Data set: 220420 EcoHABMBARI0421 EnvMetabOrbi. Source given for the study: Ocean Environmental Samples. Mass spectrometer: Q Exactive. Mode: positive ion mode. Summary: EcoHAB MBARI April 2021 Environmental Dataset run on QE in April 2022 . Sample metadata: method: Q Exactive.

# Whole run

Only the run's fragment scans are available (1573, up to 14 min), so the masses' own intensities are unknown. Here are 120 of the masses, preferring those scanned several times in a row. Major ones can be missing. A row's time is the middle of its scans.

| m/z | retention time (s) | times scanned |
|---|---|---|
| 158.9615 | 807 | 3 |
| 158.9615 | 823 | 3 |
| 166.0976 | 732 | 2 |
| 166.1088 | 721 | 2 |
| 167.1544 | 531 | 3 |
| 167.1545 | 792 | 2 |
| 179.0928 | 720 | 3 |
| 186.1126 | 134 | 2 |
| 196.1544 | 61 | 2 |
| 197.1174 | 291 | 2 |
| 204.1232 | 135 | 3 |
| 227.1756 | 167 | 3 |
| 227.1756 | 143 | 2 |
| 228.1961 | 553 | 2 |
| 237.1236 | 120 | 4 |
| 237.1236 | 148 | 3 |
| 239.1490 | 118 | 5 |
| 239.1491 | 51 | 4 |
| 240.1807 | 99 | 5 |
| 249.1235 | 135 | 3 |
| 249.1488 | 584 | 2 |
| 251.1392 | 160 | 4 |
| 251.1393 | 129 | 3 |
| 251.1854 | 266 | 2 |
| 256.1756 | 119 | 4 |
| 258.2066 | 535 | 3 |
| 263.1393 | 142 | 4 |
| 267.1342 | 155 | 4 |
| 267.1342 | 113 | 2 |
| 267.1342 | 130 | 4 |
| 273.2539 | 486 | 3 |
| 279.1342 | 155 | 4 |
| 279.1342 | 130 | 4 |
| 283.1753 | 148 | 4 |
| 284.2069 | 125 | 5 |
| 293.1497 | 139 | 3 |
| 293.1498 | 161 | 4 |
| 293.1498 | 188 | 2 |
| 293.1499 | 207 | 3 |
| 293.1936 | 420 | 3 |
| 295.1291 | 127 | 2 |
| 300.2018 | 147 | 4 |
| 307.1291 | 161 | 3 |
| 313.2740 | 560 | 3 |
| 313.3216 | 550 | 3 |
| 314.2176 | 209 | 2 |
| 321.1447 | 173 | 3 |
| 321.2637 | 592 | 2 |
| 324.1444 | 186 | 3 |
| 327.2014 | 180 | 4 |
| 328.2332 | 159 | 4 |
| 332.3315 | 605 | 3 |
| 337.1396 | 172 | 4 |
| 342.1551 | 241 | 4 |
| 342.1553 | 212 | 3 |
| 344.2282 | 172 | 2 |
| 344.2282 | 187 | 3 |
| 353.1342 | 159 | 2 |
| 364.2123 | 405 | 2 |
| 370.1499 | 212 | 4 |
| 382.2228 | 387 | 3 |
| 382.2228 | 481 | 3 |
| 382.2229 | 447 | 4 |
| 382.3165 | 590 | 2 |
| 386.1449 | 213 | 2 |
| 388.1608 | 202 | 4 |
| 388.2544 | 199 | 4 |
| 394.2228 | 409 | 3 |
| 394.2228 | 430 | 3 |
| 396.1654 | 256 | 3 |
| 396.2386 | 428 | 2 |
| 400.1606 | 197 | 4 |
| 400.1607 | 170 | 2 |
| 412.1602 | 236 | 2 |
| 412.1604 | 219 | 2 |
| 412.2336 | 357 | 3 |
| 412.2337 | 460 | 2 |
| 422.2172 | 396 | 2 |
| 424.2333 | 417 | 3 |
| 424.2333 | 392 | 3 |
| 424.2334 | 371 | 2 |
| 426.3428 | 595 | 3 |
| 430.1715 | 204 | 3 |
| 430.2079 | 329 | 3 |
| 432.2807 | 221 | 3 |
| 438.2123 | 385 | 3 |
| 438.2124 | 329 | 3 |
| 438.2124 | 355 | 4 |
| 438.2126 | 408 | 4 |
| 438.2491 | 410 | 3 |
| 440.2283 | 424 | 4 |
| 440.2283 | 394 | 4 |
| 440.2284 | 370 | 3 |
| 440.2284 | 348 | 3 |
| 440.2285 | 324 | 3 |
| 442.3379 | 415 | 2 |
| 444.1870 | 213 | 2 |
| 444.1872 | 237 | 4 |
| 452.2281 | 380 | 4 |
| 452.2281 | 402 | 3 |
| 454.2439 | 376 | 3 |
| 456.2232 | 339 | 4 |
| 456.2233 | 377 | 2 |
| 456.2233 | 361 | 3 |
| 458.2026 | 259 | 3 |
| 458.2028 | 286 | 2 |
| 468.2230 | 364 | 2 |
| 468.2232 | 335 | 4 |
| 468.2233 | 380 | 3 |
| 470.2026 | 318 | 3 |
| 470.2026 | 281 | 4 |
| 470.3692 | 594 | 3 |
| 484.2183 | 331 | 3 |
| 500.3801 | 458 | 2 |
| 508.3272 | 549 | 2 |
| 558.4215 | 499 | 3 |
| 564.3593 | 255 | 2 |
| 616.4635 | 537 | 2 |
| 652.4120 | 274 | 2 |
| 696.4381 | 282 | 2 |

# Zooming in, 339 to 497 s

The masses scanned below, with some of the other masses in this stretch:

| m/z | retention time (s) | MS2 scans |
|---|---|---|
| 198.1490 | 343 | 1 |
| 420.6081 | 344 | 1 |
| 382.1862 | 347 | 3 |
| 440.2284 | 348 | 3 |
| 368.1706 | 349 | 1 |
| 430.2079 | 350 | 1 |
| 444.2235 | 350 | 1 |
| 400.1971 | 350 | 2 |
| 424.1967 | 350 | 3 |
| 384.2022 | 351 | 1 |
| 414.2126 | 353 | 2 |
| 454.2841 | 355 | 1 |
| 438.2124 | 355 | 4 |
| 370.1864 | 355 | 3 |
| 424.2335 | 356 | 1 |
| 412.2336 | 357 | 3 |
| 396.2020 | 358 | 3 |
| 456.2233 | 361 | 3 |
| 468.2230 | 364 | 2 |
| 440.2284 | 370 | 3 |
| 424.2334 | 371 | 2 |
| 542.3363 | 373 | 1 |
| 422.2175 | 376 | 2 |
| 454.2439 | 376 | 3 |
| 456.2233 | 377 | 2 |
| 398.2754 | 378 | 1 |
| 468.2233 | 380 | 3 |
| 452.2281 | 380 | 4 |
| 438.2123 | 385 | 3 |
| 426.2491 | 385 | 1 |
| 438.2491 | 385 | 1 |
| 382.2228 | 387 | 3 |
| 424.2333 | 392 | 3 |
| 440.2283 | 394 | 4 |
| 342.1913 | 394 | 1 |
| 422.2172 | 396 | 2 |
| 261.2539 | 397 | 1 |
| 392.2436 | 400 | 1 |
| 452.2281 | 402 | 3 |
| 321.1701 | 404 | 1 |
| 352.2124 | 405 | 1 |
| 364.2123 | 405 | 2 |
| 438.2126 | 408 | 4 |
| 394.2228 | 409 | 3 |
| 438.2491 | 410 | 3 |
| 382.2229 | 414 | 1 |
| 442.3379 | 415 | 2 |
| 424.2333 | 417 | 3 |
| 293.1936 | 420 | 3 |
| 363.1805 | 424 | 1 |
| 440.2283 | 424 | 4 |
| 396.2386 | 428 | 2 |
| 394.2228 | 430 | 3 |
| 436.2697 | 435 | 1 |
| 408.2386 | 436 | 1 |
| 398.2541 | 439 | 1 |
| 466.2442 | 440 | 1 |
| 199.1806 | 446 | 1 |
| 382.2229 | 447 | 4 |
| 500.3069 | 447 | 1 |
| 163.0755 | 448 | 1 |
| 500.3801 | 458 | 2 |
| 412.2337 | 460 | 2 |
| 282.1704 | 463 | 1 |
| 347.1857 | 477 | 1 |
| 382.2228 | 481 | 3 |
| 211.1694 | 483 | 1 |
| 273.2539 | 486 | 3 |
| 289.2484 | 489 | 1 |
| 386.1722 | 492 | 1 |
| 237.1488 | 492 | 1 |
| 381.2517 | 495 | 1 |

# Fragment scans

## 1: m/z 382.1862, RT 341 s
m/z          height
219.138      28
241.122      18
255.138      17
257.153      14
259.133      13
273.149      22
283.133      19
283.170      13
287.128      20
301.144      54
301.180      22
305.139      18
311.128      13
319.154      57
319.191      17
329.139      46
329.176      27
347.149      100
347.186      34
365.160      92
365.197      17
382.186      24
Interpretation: Likely formula C19H24O7 ([M+NH4]+, ion C19H28NO7+).
Peaks: m/z 382.186 C19H28NO7+ (precursor); m/z 365.160 C19H25O7+ loss of NH3; m/z 347.149 C19H23O6+ loss of H2O + NH3; m/z 329.139 C19H21O5+ loss of 2 H2O + NH3; m/z 319.154 C18H23O5+ loss of CH5NO2; m/z 311.128 C19H19O4+; m/z 305.139 C17H21O5+ loss of C2H7NO2; m/z 301.144 C18H21O4+; m/z 287.128 C17H19O4+; m/z 283.133 C18H19O3+; m/z 273.149 C17H21O3+; m/z 259.133 C16H19O3+; m/z 257.153 C17H21O2+; m/z 255.138 C17H19O2+; m/z 241.122 C16H17O2+; m/z 219.138 C14H19O2+

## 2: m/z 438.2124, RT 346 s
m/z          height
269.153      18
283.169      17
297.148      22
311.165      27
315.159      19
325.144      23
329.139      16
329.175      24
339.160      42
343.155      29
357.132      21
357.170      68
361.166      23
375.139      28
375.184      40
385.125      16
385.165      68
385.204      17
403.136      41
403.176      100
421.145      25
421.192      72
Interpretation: Likely formula C22H28O8 ([M+NH4]+, ion C22H32NO8+).
Peaks: m/z 403.176 C22H27O7+ loss of H2O + NH3; m/z 385.165 C22H25O6+ loss of 2 H2O + NH3; m/z 361.166 C20H25O6+ loss of C2H7NO2; m/z 357.170 C21H25O5+; m/z 343.155 C20H23O5+; m/z 339.160 C21H23O4+; m/z 329.175 C20H25O4+; m/z 329.139 C19H21O5+; m/z 325.144 C20H21O4+; m/z 315.159 C19H23O4+; m/z 311.165 C20H23O3+; m/z 297.148 C19H21O3+; m/z 283.169 C19H23O2+; m/z 269.153 C18H21O2+

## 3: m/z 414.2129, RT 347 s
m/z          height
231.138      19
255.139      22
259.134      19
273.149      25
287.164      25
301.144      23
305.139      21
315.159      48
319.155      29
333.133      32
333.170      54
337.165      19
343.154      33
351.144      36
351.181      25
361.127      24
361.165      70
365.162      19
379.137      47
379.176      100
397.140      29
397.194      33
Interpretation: Likely formula C20H28O8 ([M+NH4]+, ion C20H32NO8+).
Peaks: m/z 379.176 C20H27O7+ loss of H2O + NH3; m/z 361.165 C20H25O6+ loss of 2 H2O + NH3; m/z 351.181 C19H27O6+ loss of CH5NO2; m/z 351.144 C18H23O7+; m/z 343.154 C20H23O5+; m/z 337.165 C18H25O6+ loss of C2H7NO2; m/z 333.170 C19H25O5+; m/z 333.133 C18H21O6+; m/z 319.155 C18H23O5+; m/z 315.159 C19H23O4+; m/z 305.139 C17H21O5+; m/z 301.144 C18H21O4+; m/z 287.164 C18H23O3+; m/z 273.149 C17H21O3+; m/z 255.139 C17H19O2+; m/z 231.138 C15H19O2+

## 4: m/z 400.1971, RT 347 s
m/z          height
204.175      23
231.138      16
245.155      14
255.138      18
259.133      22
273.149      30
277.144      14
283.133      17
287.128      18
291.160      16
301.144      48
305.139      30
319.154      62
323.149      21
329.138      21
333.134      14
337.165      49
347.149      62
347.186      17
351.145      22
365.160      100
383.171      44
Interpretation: Tentative composition C19H30NO8+. Another ion of the same compound would help confirm this.
Peaks: m/z 383.171 C19H27O8+ loss of NH3; m/z 365.160 C19H25O7+ loss of H2O + NH3; m/z 351.145 C18H23O7+; m/z 347.149 C19H23O6+ loss of 2 H2O + NH3; m/z 337.165 C18H25O6+ loss of CH5NO2; m/z 333.134 C18H21O6+; m/z 329.138 C19H21O5+; m/z 323.149 C17H23O6+ loss of C2H7NO2; m/z 319.154 C18H23O5+; m/z 305.139 C17H21O5+; m/z 301.144 C18H21O4+; m/z 291.160 C17H23O4+; m/z 287.128 C17H19O4+; m/z 283.133 C18H19O3+; m/z 277.144 C16H21O4+; m/z 273.149 C17H21O3+; m/z 259.133 C16H19O3+; m/z 255.138 C17H19O2+; m/z 231.138 C15H19O2+; m/z 204.175 C14H22N+

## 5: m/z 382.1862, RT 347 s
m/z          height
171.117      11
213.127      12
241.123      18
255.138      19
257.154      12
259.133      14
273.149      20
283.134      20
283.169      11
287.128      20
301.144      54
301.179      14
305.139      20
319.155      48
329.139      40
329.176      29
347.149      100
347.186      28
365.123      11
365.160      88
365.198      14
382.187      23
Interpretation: The ion is C19H28NO7+.
Peaks: m/z 382.187 C19H28NO7+ (precursor); m/z 365.160 C19H25O7+ loss of NH3; m/z 347.149 C19H23O6+ loss of H2O + NH3; m/z 329.139 C19H21O5+ loss of 2 H2O + NH3; m/z 319.155 C18H23O5+ loss of CH5NO2; m/z 305.139 C17H21O5+ loss of C2H7NO2; m/z 301.144 C18H21O4+; m/z 287.128 C17H19O4+; m/z 283.134 C18H19O3+; m/z 273.149 C17H21O3+; m/z 259.133 C16H19O3+; m/z 257.154 C17H21O2+; m/z 255.138 C17H19O2+; m/z 241.123 C16H17O2+; m/z 213.127 C15H17O+; m/z 171.117 C13H15+

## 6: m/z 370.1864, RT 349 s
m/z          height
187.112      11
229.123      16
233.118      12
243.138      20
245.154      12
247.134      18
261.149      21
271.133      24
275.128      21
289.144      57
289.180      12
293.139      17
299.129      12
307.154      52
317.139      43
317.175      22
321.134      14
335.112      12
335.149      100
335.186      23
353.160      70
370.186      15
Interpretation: Likely formula C18H24O7 ([M+NH4]+, ion C18H28NO7+).
Peaks: m/z 370.186 C18H28NO7+ (precursor); m/z 353.160 C18H25O7+ loss of NH3; m/z 335.149 C18H23O6+ loss of H2O + NH3; m/z 321.134 C17H21O6+; m/z 317.139 C18H21O5+ loss of 2 H2O + NH3; m/z 307.154 C17H23O5+ loss of CH5NO2; m/z 299.129 C18H19O4+; m/z 293.139 C16H21O5+ loss of C2H7NO2; m/z 289.144 C17H21O4+; m/z 275.128 C16H19O4+; m/z 271.133 C17H19O3+; m/z 261.149 C16H21O3+; m/z 247.134 C15H19O3+; m/z 245.154 C16H21O2+; m/z 243.138 C16H19O2+; m/z 233.118 C14H17O3+; m/z 229.123 C15H17O2+; m/z 187.112 C13H15O+

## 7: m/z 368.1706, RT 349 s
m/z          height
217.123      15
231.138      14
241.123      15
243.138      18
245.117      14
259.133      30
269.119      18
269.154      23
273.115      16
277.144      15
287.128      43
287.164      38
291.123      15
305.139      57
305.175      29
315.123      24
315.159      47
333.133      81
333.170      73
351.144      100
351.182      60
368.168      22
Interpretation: Likely formula C18H22O7 ([M+NH4]+, ion C18H26NO7+).
Peaks: m/z 368.168 C18H26NO7+ (precursor); m/z 351.144 C18H23O7+ loss of NH3; m/z 333.133 C18H21O6+ loss of H2O + NH3; m/z 315.123 C18H19O5+ loss of 2 H2O + NH3; m/z 305.139 C17H21O5+ loss of CH5NO2; m/z 291.123 C16H19O5+ loss of C2H7NO2; m/z 287.128 C17H19O4+; m/z 277.144 C16H21O4+ loss of C2H5NO3; m/z 259.133 C16H19O3+; m/z 245.117 C15H17O3+; m/z 243.138 C16H19O2+; m/z 241.123 C16H17O2+; m/z 231.138 C15H19O2+; m/z 217.123 C14H17O2+

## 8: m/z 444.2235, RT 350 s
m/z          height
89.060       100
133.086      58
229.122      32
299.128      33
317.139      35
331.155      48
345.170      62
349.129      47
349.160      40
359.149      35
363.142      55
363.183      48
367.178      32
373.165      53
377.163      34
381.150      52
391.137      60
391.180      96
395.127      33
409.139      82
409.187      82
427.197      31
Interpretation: Likely formula C21H30O9 ([M+NH4]+, ion C21H34NO9+).
Peaks: m/z 427.197 C21H31O9+ loss of NH3; m/z 409.187 C21H29O8+ loss of H2O + NH3; m/z 373.165 C21H25O6+; m/z 359.149 C20H23O6+; m/z 349.129 C18H21O7+; m/z 345.170 C20H25O5+; m/z 331.155 C19H23O5+; m/z 317.139 C18H21O5+; m/z 299.128 C18H19O4+; m/z 229.122 C15H17O2+; m/z 133.086 C6H13O3+; m/z 89.060 C4H9O2+

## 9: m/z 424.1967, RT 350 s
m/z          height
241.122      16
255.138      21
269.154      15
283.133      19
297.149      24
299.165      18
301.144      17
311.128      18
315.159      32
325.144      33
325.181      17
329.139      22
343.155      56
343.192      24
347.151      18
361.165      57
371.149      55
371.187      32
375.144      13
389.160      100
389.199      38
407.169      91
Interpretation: Likely formula C21H26O8 ([M+NH4]+, ion C21H30NO8+).
Peaks: m/z 389.160 C21H25O7+ loss of H2O + NH3; m/z 375.144 C20H23O7+; m/z 371.149 C21H23O6+ loss of 2 H2O + NH3; m/z 361.165 C20H25O6+ loss of CH5NO2; m/z 343.155 C20H23O5+; m/z 329.139 C19H21O5+; m/z 325.144 C20H21O4+; m/z 315.159 C19H23O4+; m/z 311.128 C19H19O4+; m/z 301.144 C18H21O4+; m/z 299.165 C19H23O3+; m/z 297.149 C19H21O3+; m/z 283.133 C18H19O3+; m/z 269.154 C18H21O2+; m/z 255.138 C17H19O2+; m/z 241.122 C16H17O2+

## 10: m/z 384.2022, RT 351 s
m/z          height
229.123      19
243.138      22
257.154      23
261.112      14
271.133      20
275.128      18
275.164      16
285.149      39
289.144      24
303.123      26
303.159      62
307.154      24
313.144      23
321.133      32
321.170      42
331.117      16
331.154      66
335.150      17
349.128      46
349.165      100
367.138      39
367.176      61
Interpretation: Likely formula C19H26O7 ([M+NH4]+, ion C19H30NO7+).
Peaks: m/z 367.176 C19H27O7+ loss of NH3; m/z 349.165 C19H25O6+ loss of H2O + NH3; m/z 335.150 C18H23O6+; m/z 331.154 C19H23O5+ loss of 2 H2O + NH3; m/z 321.170 C18H25O5+ loss of CH5NO2; m/z 321.133 C17H21O6+; m/z 313.144 C19H21O4+; m/z 307.154 C17H23O5+ loss of C2H7NO2; m/z 303.159 C18H23O4+; m/z 303.123 C17H19O5+; m/z 289.144 C17H21O4+; m/z 285.149 C18H21O3+; m/z 275.164 C17H23O3+; m/z 275.128 C16H19O4+; m/z 271.133 C17H19O3+; m/z 257.154 C17H21O2+; m/z 243.138 C16H19O2+

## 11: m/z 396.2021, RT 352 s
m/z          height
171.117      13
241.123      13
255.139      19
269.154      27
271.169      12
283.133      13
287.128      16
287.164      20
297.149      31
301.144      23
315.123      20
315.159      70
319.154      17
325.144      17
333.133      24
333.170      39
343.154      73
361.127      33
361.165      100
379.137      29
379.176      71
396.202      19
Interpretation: Likely formula C20H26O7 ([M+NH4]+, ion C20H30NO7+).
Peaks: m/z 396.202 C20H30NO7+ (precursor); m/z 379.176 C20H27O7+ loss of NH3; m/z 361.165 C20H25O6+ loss of H2O + NH3; m/z 343.154 C20H23O5+ loss of 2 H2O + NH3; m/z 333.170 C19H25O5+ loss of CH5NO2; m/z 333.133 C18H21O6+; m/z 325.144 C20H21O4+; m/z 319.154 C18H23O5+ loss of C2H7NO2; m/z 315.159 C19H23O4+; m/z 315.123 C18H19O5+; m/z 301.144 C18H21O4+; m/z 297.149 C19H21O3+; m/z 287.164 C18H23O3+; m/z 287.128 C17H19O4+; m/z 283.133 C18H19O3+; m/z 271.169 C18H23O2+; m/z 269.154 C18H21O2+; m/z 255.139 C17H19O2+; m/z 171.117 C13H15+

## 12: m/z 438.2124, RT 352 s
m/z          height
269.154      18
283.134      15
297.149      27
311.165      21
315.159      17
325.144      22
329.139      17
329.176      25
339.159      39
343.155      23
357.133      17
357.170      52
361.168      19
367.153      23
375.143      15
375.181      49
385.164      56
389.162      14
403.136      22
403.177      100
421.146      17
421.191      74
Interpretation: Likely formula C22H28O8 ([M+NH4]+, ion C22H32NO8+).
Peaks: m/z 403.177 C22H27O7+ loss of H2O + NH3; m/z 385.164 C22H25O6+ loss of 2 H2O + NH3; m/z 375.181 C21H27O6+ loss of CH5NO2; m/z 357.170 C21H25O5+; m/z 357.133 C20H21O6+; m/z 343.155 C20H23O5+; m/z 339.159 C21H23O4+; m/z 329.176 C20H25O4+; m/z 329.139 C19H21O5+; m/z 325.144 C20H21O4+; m/z 315.159 C19H23O4+; m/z 311.165 C20H23O3+; m/z 297.149 C19H21O3+; m/z 269.154 C18H21O2+

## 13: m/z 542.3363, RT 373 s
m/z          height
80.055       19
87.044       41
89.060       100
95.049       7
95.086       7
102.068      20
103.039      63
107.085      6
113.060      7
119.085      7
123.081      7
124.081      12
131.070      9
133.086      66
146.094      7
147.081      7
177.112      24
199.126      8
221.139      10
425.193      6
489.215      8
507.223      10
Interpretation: Tentative formulas, best first: C25H52NO9S+, score 0.80. Under C25H52NO9S+: assigned ions: 221.139 C10H21O5+, 177.112 C8H17O4+, 147.081 C10H11O+, 133.086 C6H13O3+, 131.070 C6H11O3+, 123.081 C8H11O+, 119.085 C9H11+, 113.060 C6H9O2+, 107.085 C8H11+, 103.039 C4H7O3+, 95.086 C7H11+, 95.049 C6H7O+, 89.060 C4H9O2+, 87.044 C4H7O2+. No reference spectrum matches.

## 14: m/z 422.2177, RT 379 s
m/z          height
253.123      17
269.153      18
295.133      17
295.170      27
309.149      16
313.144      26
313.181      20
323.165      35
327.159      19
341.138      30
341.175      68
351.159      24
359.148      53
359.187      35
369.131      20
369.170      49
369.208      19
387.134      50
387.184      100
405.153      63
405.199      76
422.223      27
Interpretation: Likely formula C22H28O7 ([M+NH4]+, ion C22H32NO7+).
Peaks: m/z 422.223 C22H32NO7+ (precursor); m/z 369.170 C22H25O5+ loss of 2 H2O + NH3; m/z 359.187 C21H27O5+ loss of CH5NO2; m/z 351.159 C22H23O4+; m/z 341.175 C21H25O4+; m/z 341.138 C20H21O5+; m/z 327.159 C20H23O4+; m/z 323.165 C21H23O3+; m/z 313.181 C20H25O3+; m/z 313.144 C19H21O4+; m/z 309.149 C20H21O3+; m/z 295.170 C20H23O2+; m/z 295.133 C19H19O3+; m/z 269.153 C18H21O2+

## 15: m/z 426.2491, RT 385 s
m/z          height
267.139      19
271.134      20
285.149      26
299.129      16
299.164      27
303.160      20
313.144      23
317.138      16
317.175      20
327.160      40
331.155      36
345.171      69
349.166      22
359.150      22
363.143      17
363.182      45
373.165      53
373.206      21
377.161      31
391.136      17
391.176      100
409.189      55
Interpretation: Tentative composition C22H36NO7+.

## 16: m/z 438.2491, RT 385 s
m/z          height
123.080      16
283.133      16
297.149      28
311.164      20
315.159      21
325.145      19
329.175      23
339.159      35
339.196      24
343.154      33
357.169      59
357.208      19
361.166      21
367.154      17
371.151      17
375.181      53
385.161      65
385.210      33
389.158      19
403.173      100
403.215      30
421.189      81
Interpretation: The ion is C23H36NO7+.

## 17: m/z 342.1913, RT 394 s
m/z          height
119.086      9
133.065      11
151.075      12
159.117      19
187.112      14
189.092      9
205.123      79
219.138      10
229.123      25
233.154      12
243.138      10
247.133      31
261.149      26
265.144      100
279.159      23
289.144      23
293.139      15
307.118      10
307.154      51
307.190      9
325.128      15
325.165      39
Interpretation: Likely formula C17H24O6 ([M+NH4]+, ion C17H28NO6+).
Peaks: m/z 325.165 C17H25O6+ loss of NH3; m/z 307.154 C17H23O5+ loss of H2O + NH3; m/z 293.139 C16H21O5+; m/z 289.144 C17H21O4+ loss of 2 H2O + NH3; m/z 279.159 C16H23O4+ loss of CH5NO2; m/z 265.144 C15H21O4+ loss of C2H7NO2; m/z 261.149 C16H21O3+; m/z 247.133 C15H19O3+; m/z 243.138 C16H19O2+; m/z 233.154 C15H21O2+; m/z 229.123 C15H17O2+; m/z 219.138 C14H19O2+; m/z 205.123 C13H17O2+; m/z 187.112 C13H15O+; m/z 159.117 C12H15+; m/z 151.075 C9H11O2+; m/z 133.065 C9H9O+; m/z 119.086 C9H11+

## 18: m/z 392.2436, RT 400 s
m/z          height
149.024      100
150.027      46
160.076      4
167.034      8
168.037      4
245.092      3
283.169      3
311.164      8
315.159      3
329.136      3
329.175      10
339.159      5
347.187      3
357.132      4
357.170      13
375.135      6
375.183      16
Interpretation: Tentative composition C22H34NO5+.
Peaks: m/z 329.175 C20H25O4+; m/z 311.164 C20H23O3+; m/z 167.034 C8H7O4+; m/z 149.024 C8H5O3+

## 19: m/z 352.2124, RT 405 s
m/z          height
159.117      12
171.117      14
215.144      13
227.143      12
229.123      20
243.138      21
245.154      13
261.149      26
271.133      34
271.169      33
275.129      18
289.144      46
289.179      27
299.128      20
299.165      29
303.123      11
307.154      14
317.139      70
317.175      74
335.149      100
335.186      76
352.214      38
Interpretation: Likely formula C19H26O5 ([M+NH4]+, ion C19H30NO5+).
Peaks: m/z 352.214 C19H30NO5+ (precursor); m/z 335.186 C19H27O5+ loss of NH3; m/z 317.175 C19H25O4+ loss of H2O + NH3; m/z 307.154 C17H23O5+ loss of C2H7N; m/z 299.165 C19H23O3+ loss of 2 H2O + NH3; m/z 289.179 C18H25O3+ loss of CH5NO2; m/z 289.144 C17H21O4+; m/z 275.129 C16H19O4+; m/z 271.169 C18H23O2+; m/z 271.133 C17H19O3+; m/z 261.149 C16H21O3+ loss of C3H9NO2; m/z 245.154 C16H21O2+; m/z 243.138 C16H19O2+; m/z 227.143 C16H19O+; m/z 215.144 C15H19O+; m/z 171.117 C13H15+; m/z 159.117 C12H15+

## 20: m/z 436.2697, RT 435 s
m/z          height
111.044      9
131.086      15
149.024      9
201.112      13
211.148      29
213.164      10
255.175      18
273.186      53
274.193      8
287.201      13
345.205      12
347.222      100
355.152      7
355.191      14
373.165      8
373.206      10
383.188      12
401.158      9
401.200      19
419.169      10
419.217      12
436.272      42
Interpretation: Tentative composition C24H38NO6+.
Peaks: m/z 436.272 C24H38NO6+ (precursor); m/z 355.191 C22H27O4+; m/z 347.222 C21H31O4+ loss of C3H7NO2; m/z 287.201 C19H27O2+; m/z 273.186 C18H25O2+; m/z 255.175 C18H23O+; m/z 213.164 C16H21+; m/z 211.148 C16H19+; m/z 201.112 C10H17O4+; m/z 149.024 C8H5O3+; m/z 131.086 C10H11+; m/z 111.044 C6H7O2+

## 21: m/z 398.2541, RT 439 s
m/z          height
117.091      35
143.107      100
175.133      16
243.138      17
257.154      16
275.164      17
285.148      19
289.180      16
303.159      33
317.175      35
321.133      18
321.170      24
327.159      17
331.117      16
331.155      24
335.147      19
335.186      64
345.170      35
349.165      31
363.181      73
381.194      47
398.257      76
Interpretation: Tentative composition C21H36NO6+.
Peaks: m/z 398.257 C21H36NO6+ (precursor); m/z 335.186 C19H27O5+; m/z 321.170 C18H25O5+; m/z 317.175 C19H25O4+; m/z 303.159 C18H23O4+; m/z 289.180 C18H25O3+; m/z 285.148 C18H21O3+; m/z 175.133 C9H19O3+; m/z 143.107 C8H15O2+; m/z 117.091 C6H13O2+

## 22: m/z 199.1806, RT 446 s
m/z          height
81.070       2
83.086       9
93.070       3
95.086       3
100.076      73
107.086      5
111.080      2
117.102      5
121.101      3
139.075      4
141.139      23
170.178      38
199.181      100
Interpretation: Likely formula C11H22N2O ([M+H]+, ion C11H23N2O+).
Peaks: m/z 199.181 C11H23N2O+ (precursor); m/z 141.139 C8H17N2+ loss of C3H6O; m/z 121.101 C9H13+; m/z 117.102 C5H13N2O+ loss of C6H10; m/z 107.086 C8H11+; m/z 100.076 C5H10NO+ loss of C6H13N; m/z 93.070 C7H9+; m/z 83.086 C6H11+

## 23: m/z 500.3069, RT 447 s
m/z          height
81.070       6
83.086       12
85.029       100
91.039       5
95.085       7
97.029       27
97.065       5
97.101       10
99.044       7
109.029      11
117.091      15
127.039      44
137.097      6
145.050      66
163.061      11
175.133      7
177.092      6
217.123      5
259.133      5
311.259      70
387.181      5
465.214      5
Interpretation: Likely formula C22H42O11 ([M+NH4]+, ion C22H46NO11+).
Peaks: m/z 311.259 C19H35O3+; m/z 259.133 C16H19O3+; m/z 217.123 C14H17O2+; m/z 177.092 C11H13O2+; m/z 175.133 C9H19O3+; m/z 163.061 C6H11O5+; m/z 145.050 C6H9O4+; m/z 137.097 C9H13O+; m/z 127.039 C6H7O3+; m/z 117.091 C6H13O2+; m/z 109.029 C6H5O2+; m/z 99.044 C5H7O2+; m/z 97.101 C7H13+; m/z 97.065 C6H9O+; m/z 97.029 C5H5O2+; m/z 95.085 C7H11+; m/z 91.039 C3H7O3+; m/z 85.029 C4H5O2+; m/z 83.086 C6H11+; m/z 81.070 C6H9+
Possible structures for C22H42O11 [M+NH4]+ (probability): decyl beta-maltopyranoside, CCCCCCCCCCOC1OC(CO)C(OC2OC(CO)C(O)C(O)C2O)C(O)C1O: 29%; CCCCCCCCCCOC1C(O)C(CO)OC(OC2C(CO)OC(O)C(O)C2O)C1O: 8%; CCCCCCCCCCOCC1OC(OC2OC(CO)C(O)C(O)C2O)C(O)C(O)C1O: 7%; CCCCCCCCCCOC1OC(CO)C(O)C(O)C1OC1OC(CO)C(O)C(O)C1O: 6%; none of these: 50%

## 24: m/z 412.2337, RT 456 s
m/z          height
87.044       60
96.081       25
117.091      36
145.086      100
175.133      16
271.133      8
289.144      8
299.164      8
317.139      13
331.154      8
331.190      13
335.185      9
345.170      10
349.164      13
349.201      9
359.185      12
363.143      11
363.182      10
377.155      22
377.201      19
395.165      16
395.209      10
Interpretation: The ion is C21H34NO7+.
Peaks: m/z 363.182 C20H27O6+; m/z 359.185 C21H27O5+ loss of 2 H2O + NH3; m/z 349.201 C20H29O5+ loss of CH5NO2; m/z 349.164 C19H25O6+; m/z 345.170 C20H25O5+; m/z 335.185 C19H27O5+ loss of C2H7NO2; m/z 331.190 C20H27O4+; m/z 331.154 C19H23O5+; m/z 317.139 C18H21O5+; m/z 299.164 C19H23O3+; m/z 175.133 C9H19O3+; m/z 145.086 C7H13O3+; m/z 117.091 C6H13O2+; m/z 87.044 C4H7O2+

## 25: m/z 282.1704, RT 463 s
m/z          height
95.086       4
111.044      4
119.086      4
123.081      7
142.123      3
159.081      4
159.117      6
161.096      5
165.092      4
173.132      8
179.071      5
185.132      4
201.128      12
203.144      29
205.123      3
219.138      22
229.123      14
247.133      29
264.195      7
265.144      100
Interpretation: Likely formula C15H20O4 ([M+NH4]+, ion C15H24NO4+).
Peaks: m/z 265.144 C15H21O4+ loss of NH3; m/z 247.133 C15H19O3+ loss of H2O + NH3; m/z 229.123 C15H17O2+ loss of 2 H2O + NH3; m/z 219.138 C14H19O2+ loss of CH5NO2; m/z 203.144 C14H19O+ loss of CH5NO3; m/z 201.128 C14H17O+; m/z 185.132 C14H17+; m/z 179.071 C10H11O3+; m/z 173.132 C13H17+; m/z 161.096 C11H13O+; m/z 159.117 C12H15+; m/z 123.081 C8H11O+; m/z 119.086 C9H11+

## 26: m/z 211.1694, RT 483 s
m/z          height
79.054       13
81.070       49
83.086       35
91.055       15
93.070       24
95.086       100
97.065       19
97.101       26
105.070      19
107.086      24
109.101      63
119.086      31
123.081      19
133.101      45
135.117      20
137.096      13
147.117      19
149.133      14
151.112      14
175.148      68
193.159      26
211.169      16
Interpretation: The ion is C13H23O2+.
Peaks: m/z 211.169 C13H23O2+ (precursor); m/z 193.159 C13H21O+ loss of H2O; m/z 175.148 C13H19+ loss of 2 H2O; m/z 151.112 C10H15O+ loss of C3H8O; m/z 149.133 C11H17+ loss of C2H6O2; m/z 147.117 C11H15+; m/z 137.096 C9H13O+ loss of C4H10O; m/z 135.117 C10H15+ loss of C3H8O2; m/z 133.101 C10H13+; m/z 123.081 C8H11O+ loss of C5H12O; m/z 109.101 C8H13+; m/z 107.086 C8H11+; m/z 105.070 C8H9+; m/z 97.101 C7H13+; m/z 97.065 C6H9O+; m/z 95.086 C7H11+; m/z 93.070 C7H9+; m/z 91.055 C7H7+; m/z 83.086 C6H11+; m/z 81.070 C6H9+; m/z 79.054 C6H7+

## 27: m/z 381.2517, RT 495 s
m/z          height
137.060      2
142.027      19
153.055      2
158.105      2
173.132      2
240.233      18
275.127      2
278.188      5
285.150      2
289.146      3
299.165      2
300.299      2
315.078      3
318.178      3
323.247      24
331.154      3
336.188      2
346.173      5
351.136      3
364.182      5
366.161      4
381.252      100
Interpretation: Neutral losses: C2H8NO4P to 240.233. By mass alone: 173.132 C13H17+, 153.055 C8H9O3+. No confident formula. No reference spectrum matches.

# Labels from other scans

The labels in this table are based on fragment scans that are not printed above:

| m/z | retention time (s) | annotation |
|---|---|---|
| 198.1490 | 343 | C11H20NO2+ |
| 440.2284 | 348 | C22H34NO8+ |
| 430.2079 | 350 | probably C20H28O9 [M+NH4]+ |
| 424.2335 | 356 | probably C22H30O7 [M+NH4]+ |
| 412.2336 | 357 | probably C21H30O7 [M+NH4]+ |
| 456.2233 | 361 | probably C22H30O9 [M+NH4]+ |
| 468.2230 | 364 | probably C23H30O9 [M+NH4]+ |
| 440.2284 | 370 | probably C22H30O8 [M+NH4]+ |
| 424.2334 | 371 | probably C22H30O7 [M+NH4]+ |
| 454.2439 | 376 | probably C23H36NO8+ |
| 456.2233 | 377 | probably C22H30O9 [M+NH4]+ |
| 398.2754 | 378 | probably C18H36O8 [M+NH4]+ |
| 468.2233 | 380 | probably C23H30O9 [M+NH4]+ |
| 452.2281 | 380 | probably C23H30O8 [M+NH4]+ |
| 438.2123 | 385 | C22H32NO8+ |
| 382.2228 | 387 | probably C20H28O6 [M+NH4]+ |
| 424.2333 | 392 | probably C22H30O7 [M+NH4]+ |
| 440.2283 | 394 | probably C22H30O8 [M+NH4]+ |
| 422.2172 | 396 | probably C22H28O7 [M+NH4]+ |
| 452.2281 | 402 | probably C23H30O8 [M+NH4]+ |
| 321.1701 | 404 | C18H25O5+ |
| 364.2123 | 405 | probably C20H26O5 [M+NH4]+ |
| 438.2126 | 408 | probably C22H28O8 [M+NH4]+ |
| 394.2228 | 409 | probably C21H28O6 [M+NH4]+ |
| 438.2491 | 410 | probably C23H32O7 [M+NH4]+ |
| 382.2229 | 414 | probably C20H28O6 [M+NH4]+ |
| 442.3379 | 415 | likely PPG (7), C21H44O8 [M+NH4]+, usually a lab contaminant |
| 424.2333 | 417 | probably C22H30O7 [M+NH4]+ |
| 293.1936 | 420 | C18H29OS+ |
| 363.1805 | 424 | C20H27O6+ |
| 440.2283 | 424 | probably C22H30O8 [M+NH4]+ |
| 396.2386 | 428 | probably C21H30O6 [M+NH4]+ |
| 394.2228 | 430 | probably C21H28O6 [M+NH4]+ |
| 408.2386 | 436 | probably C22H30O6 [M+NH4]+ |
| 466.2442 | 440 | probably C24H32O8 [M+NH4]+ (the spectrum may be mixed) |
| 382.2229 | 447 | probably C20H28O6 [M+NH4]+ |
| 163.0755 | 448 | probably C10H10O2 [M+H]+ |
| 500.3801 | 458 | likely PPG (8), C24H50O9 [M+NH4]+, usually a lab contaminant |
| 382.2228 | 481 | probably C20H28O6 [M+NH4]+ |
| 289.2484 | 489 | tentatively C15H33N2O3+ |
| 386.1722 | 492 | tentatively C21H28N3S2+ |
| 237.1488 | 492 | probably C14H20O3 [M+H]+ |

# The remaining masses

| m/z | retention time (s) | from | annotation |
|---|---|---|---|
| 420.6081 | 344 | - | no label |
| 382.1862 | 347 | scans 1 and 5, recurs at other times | probably C19H24O7 [M+NH4]+ (perhaps background, or a peak's tail) |
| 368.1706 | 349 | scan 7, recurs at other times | probably C18H22O7 [M+NH4]+ (perhaps background, or a peak's tail) |
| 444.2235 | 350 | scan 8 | probably C21H30O9 [M+NH4]+ |
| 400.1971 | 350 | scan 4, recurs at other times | tentatively C19H30NO8+ (perhaps background, or a peak's tail) |
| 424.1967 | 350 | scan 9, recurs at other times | probably C21H26O8 [M+NH4]+ (perhaps background, or a peak's tail) |
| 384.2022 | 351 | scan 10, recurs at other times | probably C19H26O7 [M+NH4]+ (perhaps background, or a peak's tail) |
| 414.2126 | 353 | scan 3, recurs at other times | probably C20H28O8 [M+NH4]+ (perhaps background, or a peak's tail) |
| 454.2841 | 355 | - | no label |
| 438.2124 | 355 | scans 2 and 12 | probably C22H28O8 [M+NH4]+ |
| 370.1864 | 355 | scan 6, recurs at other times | probably C18H24O7 [M+NH4]+ (perhaps background, or a peak's tail) |
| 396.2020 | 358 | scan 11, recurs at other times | probably C20H26O7 [M+NH4]+ (perhaps background, or a peak's tail) |
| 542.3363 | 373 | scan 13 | no label |
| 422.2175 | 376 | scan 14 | probably C22H28O7 [M+NH4]+ |
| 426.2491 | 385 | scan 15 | tentatively C22H36NO7+ |
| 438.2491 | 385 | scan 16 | probably C23H36NO7+ |
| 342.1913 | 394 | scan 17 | probably C17H24O6 [M+NH4]+ |
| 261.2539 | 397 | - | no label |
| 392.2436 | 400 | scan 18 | tentatively C22H34NO5+ |
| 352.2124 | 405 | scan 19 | probably C19H26O5 [M+NH4]+ |
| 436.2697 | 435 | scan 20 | tentatively C24H38NO6+ |
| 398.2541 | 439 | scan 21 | tentatively C21H36NO6+ |
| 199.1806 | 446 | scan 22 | probably C11H22N2O [M+H]+ |
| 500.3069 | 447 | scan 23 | probably C22H42O11 [M+NH4]+ |
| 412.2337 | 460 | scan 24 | C21H34NO7+ |
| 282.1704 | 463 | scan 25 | probably C15H20O4 [M+NH4]+ |
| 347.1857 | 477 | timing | probably [M+H-H2O]+ of the molecule that gives 382.2228 (C20H28O6) |
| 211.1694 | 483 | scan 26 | C13H23O2+ |
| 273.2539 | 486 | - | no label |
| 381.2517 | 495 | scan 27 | no label |

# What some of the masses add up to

- At 481 s, 2 masses probably come from one molecule, C20H28O6: 382.2228 [M+NH4]+ and 347.1857 [M+H-H2O]+.